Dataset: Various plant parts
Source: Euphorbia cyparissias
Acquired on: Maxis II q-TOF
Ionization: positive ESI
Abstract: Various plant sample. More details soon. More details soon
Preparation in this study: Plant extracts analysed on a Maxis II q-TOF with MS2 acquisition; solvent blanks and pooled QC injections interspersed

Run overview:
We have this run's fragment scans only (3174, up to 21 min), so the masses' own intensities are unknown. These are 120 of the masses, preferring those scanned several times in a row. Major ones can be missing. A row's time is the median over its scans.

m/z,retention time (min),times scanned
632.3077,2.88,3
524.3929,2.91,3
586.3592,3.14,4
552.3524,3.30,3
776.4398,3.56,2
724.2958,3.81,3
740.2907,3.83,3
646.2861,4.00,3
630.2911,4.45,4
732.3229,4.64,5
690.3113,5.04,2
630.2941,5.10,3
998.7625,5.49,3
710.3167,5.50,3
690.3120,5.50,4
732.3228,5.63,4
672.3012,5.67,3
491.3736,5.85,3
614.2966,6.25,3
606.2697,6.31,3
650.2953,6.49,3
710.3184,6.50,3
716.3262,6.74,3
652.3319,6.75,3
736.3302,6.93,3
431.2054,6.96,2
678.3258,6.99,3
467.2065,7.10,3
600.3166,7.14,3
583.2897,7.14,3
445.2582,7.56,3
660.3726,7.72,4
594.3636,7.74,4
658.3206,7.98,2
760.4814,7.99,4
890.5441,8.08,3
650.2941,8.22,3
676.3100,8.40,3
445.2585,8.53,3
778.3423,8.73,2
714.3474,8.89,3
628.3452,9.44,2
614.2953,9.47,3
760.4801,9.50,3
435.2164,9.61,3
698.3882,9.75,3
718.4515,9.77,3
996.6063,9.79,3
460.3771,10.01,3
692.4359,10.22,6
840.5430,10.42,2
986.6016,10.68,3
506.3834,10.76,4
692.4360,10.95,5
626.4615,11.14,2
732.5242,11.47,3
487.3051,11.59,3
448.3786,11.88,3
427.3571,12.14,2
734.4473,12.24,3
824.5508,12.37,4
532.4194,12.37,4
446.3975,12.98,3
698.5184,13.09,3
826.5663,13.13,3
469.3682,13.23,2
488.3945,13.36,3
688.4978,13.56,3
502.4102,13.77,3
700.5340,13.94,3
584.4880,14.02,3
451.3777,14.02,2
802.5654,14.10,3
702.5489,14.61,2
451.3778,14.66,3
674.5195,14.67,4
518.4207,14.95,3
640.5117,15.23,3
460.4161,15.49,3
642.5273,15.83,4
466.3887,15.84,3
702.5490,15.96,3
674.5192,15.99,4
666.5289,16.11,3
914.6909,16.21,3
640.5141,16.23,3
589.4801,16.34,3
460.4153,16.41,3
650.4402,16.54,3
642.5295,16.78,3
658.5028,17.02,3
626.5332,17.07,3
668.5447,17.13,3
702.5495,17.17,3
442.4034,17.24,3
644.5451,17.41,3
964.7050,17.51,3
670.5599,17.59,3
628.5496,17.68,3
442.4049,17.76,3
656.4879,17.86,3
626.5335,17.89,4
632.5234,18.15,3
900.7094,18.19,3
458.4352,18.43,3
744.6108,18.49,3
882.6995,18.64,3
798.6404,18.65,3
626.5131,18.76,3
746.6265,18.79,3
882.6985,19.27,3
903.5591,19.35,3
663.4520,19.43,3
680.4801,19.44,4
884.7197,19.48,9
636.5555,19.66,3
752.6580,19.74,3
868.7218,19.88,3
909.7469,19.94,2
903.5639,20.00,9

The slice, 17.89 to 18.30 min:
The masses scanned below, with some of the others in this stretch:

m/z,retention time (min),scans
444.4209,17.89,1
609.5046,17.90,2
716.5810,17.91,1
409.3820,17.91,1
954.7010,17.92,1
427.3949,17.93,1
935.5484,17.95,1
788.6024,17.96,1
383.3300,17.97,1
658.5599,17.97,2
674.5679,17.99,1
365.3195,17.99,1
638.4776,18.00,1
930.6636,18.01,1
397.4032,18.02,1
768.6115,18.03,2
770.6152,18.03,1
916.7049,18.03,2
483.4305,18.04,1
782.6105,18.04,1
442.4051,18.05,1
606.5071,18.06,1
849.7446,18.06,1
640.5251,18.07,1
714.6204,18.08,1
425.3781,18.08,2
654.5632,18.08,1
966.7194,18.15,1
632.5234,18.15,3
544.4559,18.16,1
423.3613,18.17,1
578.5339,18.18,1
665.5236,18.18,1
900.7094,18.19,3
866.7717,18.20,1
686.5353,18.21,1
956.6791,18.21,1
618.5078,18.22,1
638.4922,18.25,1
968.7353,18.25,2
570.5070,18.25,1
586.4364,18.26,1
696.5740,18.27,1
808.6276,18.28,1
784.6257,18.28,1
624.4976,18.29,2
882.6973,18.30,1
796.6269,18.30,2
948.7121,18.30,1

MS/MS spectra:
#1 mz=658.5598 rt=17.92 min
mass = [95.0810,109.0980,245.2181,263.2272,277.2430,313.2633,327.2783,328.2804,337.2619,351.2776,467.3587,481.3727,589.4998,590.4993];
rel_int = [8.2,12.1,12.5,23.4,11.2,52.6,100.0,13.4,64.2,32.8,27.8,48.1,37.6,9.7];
Tentative composition C38H76NO7+. A better scan would help confirm this.

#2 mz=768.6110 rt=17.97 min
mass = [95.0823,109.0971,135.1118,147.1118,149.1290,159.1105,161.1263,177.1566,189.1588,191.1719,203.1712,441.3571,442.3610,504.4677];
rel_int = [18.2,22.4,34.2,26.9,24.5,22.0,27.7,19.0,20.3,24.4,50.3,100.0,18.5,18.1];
Tentative composition C48H82NO6+. A better scan would help confirm this. Some main peaks are unassigned, so the spectrum may be mixed.

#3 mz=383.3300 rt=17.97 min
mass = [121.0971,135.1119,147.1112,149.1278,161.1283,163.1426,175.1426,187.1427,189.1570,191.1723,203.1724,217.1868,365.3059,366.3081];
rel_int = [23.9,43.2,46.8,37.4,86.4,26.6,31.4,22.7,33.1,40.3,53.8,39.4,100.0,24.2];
The ion is C27H43O+. Some main peaks are unassigned, so the spectrum may be mixed.

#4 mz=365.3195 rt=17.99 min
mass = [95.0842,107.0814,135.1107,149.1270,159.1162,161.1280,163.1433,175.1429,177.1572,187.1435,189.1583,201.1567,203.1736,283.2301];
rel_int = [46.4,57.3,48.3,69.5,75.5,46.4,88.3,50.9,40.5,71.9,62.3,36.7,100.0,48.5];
By mass alone: 135.1107 C5H15N2O2+. Formula candidates: C22H41N2O2+ 0.09. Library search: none.

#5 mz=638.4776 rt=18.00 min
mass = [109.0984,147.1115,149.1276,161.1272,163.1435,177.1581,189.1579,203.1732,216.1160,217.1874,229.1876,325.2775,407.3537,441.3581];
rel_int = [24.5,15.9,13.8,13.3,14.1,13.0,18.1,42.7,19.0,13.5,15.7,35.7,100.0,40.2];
The ion is C40H64NO5+. A better scan would help confirm this. Some main peaks are unassigned, so the spectrum may be mixed.

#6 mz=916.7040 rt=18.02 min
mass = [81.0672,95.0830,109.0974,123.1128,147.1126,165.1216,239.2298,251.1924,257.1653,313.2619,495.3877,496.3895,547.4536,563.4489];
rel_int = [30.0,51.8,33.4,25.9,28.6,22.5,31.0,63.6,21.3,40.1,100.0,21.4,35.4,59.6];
Tentative composition C51H98NO12+.

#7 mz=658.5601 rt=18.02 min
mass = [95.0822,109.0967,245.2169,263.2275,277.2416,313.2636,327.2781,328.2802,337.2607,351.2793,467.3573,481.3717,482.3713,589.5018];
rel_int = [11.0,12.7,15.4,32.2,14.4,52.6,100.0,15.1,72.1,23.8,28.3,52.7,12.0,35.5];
Tentative composition C38H76NO7+. A better scan would help confirm this.

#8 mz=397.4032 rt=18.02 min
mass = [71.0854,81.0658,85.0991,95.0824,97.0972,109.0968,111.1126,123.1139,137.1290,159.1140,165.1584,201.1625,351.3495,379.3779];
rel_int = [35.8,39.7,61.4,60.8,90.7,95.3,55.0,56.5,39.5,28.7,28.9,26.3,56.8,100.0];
Tentative composition C26H53O2+. A better scan would help confirm this.

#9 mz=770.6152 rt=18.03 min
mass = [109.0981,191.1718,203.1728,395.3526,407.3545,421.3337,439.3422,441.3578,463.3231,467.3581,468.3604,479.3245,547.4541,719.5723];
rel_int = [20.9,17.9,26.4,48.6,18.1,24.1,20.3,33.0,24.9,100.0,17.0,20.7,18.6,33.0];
No confident formula. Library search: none.

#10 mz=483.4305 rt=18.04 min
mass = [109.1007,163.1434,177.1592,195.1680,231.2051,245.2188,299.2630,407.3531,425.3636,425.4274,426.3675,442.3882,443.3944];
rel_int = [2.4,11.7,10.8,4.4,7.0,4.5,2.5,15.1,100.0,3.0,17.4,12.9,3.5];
Likely formula C32H54N2O ([M+H]+, ion C32H55N2O+). A better scan would help confirm this.

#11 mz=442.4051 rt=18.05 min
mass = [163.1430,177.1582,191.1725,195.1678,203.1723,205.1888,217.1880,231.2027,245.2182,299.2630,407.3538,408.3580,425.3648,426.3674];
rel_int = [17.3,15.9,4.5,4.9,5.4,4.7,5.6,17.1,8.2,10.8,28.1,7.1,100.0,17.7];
Tentative composition C30H52NO+.

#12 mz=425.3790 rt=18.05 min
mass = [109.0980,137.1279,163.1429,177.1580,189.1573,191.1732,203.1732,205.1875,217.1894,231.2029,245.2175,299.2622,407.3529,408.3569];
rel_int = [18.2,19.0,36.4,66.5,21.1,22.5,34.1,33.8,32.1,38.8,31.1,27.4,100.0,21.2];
The ion is C30H49O+. Some main peaks are unassigned, so the spectrum may be mixed.

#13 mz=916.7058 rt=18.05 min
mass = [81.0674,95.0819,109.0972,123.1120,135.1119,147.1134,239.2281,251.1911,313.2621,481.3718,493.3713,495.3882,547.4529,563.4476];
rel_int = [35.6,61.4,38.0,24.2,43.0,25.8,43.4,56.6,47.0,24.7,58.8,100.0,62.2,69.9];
Tentative composition C51H98NO12+.

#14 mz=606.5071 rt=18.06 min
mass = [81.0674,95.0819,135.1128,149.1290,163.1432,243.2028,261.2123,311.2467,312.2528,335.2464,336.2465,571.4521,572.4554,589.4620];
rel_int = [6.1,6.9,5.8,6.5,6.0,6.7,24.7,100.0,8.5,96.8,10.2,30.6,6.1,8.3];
Tentative composition C37H68NO5+.

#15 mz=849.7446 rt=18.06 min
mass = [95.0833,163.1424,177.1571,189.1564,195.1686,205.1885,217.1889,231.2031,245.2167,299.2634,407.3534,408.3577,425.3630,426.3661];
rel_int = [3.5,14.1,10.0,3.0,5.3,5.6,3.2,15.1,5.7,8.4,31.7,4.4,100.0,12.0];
Tentative composition C60H97O2+. A better scan would help confirm this. Some main peaks are unassigned, so the spectrum may be mixed.

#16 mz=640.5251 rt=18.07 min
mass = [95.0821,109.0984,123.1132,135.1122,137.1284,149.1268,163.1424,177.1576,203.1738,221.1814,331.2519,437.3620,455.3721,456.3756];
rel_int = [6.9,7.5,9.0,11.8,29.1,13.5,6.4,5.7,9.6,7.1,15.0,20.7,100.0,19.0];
Tentative composition C36H70N3O6+.

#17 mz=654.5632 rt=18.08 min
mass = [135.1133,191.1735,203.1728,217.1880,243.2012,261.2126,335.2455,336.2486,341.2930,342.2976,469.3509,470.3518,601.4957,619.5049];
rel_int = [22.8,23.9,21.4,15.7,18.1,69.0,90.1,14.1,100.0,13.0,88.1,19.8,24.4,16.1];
Tentative composition C39H76NO6+. A better scan would help confirm this.

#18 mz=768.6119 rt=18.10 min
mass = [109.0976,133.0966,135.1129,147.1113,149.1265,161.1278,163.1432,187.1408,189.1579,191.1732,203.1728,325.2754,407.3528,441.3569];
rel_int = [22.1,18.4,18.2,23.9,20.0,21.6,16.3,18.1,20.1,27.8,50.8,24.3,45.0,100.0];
Tentative composition C48H82NO6+. A better scan would help confirm this. Some main peaks are unassigned, so the spectrum may be mixed.

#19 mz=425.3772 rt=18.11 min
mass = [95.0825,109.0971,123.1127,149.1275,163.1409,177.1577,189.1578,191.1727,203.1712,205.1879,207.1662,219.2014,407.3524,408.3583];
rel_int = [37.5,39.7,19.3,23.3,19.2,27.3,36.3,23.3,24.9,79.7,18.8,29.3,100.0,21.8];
The ion is C30H49O+. A better scan would help confirm this. Some main peaks are unassigned, so the spectrum may be mixed.

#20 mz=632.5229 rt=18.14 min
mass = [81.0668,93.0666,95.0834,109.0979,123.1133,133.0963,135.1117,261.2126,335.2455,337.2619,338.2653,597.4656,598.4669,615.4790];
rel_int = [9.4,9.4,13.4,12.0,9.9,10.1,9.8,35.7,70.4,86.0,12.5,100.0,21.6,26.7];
The ion is C39H70NO5+. A better scan would help confirm this. Some main peaks are unassigned, so the spectrum may be mixed.

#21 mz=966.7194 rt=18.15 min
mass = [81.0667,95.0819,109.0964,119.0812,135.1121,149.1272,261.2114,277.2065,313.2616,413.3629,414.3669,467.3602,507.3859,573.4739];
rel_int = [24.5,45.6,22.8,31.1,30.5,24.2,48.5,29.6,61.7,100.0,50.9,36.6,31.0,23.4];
No confident formula. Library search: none.

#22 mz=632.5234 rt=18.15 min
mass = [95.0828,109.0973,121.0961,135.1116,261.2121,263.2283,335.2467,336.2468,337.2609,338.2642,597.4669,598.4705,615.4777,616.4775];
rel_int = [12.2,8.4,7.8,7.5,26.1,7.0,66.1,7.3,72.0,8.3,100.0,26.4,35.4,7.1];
The ion is C39H70NO5+. A better scan would help confirm this. Some main peaks are unassigned, so the spectrum may be mixed.

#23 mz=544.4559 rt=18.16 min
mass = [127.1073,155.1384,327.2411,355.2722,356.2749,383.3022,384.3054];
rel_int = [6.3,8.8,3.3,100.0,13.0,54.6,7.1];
The ion is C31H62NO6+.

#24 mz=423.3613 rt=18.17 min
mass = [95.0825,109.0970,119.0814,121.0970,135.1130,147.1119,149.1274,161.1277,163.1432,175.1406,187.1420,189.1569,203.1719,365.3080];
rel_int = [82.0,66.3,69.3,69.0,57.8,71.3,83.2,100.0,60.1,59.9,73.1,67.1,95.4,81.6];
Tentative composition C30H47O+.

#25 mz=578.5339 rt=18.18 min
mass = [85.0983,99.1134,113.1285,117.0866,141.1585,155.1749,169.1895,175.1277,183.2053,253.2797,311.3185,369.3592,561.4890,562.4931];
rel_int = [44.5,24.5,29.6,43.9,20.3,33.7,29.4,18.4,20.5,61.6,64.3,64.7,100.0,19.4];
Tentative composition C33H72NO6+. A better scan would help confirm this. Some main peaks are unassigned, so the spectrum may be mixed.

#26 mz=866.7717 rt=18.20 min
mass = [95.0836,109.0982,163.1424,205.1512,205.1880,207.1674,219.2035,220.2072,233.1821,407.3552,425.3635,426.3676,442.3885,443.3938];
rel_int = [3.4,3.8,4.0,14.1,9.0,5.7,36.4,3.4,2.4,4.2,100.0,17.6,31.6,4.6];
Tentative composition C60H100NO2+. Another ion of the same compound would help confirm this.

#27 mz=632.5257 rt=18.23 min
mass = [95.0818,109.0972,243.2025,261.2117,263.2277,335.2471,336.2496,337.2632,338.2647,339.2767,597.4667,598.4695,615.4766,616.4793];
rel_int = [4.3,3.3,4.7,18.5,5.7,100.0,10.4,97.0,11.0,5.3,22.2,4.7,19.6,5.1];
The ion is C39H70NO5+. Class: Glycerolipids. A better scan would help confirm this.

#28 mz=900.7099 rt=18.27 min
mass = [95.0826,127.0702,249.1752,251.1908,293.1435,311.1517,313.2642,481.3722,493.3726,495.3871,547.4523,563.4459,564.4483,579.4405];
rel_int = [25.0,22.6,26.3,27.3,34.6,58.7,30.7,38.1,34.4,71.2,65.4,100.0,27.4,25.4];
No confident formula. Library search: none.

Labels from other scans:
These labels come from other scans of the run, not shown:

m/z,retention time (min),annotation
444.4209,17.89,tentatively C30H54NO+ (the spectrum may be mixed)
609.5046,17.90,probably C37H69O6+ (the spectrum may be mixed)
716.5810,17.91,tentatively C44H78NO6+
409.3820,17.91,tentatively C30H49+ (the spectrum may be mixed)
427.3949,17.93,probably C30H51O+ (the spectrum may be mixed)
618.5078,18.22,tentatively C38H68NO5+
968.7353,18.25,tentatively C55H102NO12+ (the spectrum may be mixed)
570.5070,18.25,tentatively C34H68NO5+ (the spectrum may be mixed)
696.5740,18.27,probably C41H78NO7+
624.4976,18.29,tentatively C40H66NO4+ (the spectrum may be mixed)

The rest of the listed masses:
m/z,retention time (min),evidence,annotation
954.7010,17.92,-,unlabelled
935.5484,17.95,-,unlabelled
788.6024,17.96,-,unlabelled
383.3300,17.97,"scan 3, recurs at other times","probably C27H43O+ (the spectrum may be mixed) (perhaps background, or a peak's tail)"
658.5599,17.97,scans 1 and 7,tentatively C38H76NO7+
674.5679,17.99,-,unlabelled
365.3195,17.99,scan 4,unlabelled
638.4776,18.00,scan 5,probably C40H64NO5+ (the spectrum may be mixed)
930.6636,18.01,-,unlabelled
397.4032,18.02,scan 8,tentatively C26H53O2+
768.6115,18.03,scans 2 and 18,tentatively C48H82NO6+ (the spectrum may be mixed)
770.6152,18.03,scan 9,unlabelled
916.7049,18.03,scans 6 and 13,tentatively C51H98NO12+
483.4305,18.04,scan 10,probably C32H54N2O [M+H]+
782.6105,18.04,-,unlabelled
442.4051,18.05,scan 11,tentatively C30H52NO+
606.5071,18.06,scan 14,tentatively C37H68NO5+
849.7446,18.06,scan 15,tentatively C60H97O2+ (the spectrum may be mixed)
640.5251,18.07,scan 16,tentatively C36H70N3O6+
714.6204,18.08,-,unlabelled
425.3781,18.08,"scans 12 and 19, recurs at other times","probably C30H49O+ (the spectrum may be mixed) (perhaps background, or a peak's tail)"
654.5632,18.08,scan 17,tentatively C39H76NO6+
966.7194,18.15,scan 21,unlabelled
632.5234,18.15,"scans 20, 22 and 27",probably C39H70NO5+ (the spectrum may be mixed)
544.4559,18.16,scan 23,C31H62NO6+
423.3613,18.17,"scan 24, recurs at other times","tentatively C30H47O+ (perhaps background, or a peak's tail)"
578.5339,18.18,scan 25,tentatively C33H72NO6+ (the spectrum may be mixed)
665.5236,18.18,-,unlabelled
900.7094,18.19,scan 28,unlabelled
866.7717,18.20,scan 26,tentatively C60H100NO2+
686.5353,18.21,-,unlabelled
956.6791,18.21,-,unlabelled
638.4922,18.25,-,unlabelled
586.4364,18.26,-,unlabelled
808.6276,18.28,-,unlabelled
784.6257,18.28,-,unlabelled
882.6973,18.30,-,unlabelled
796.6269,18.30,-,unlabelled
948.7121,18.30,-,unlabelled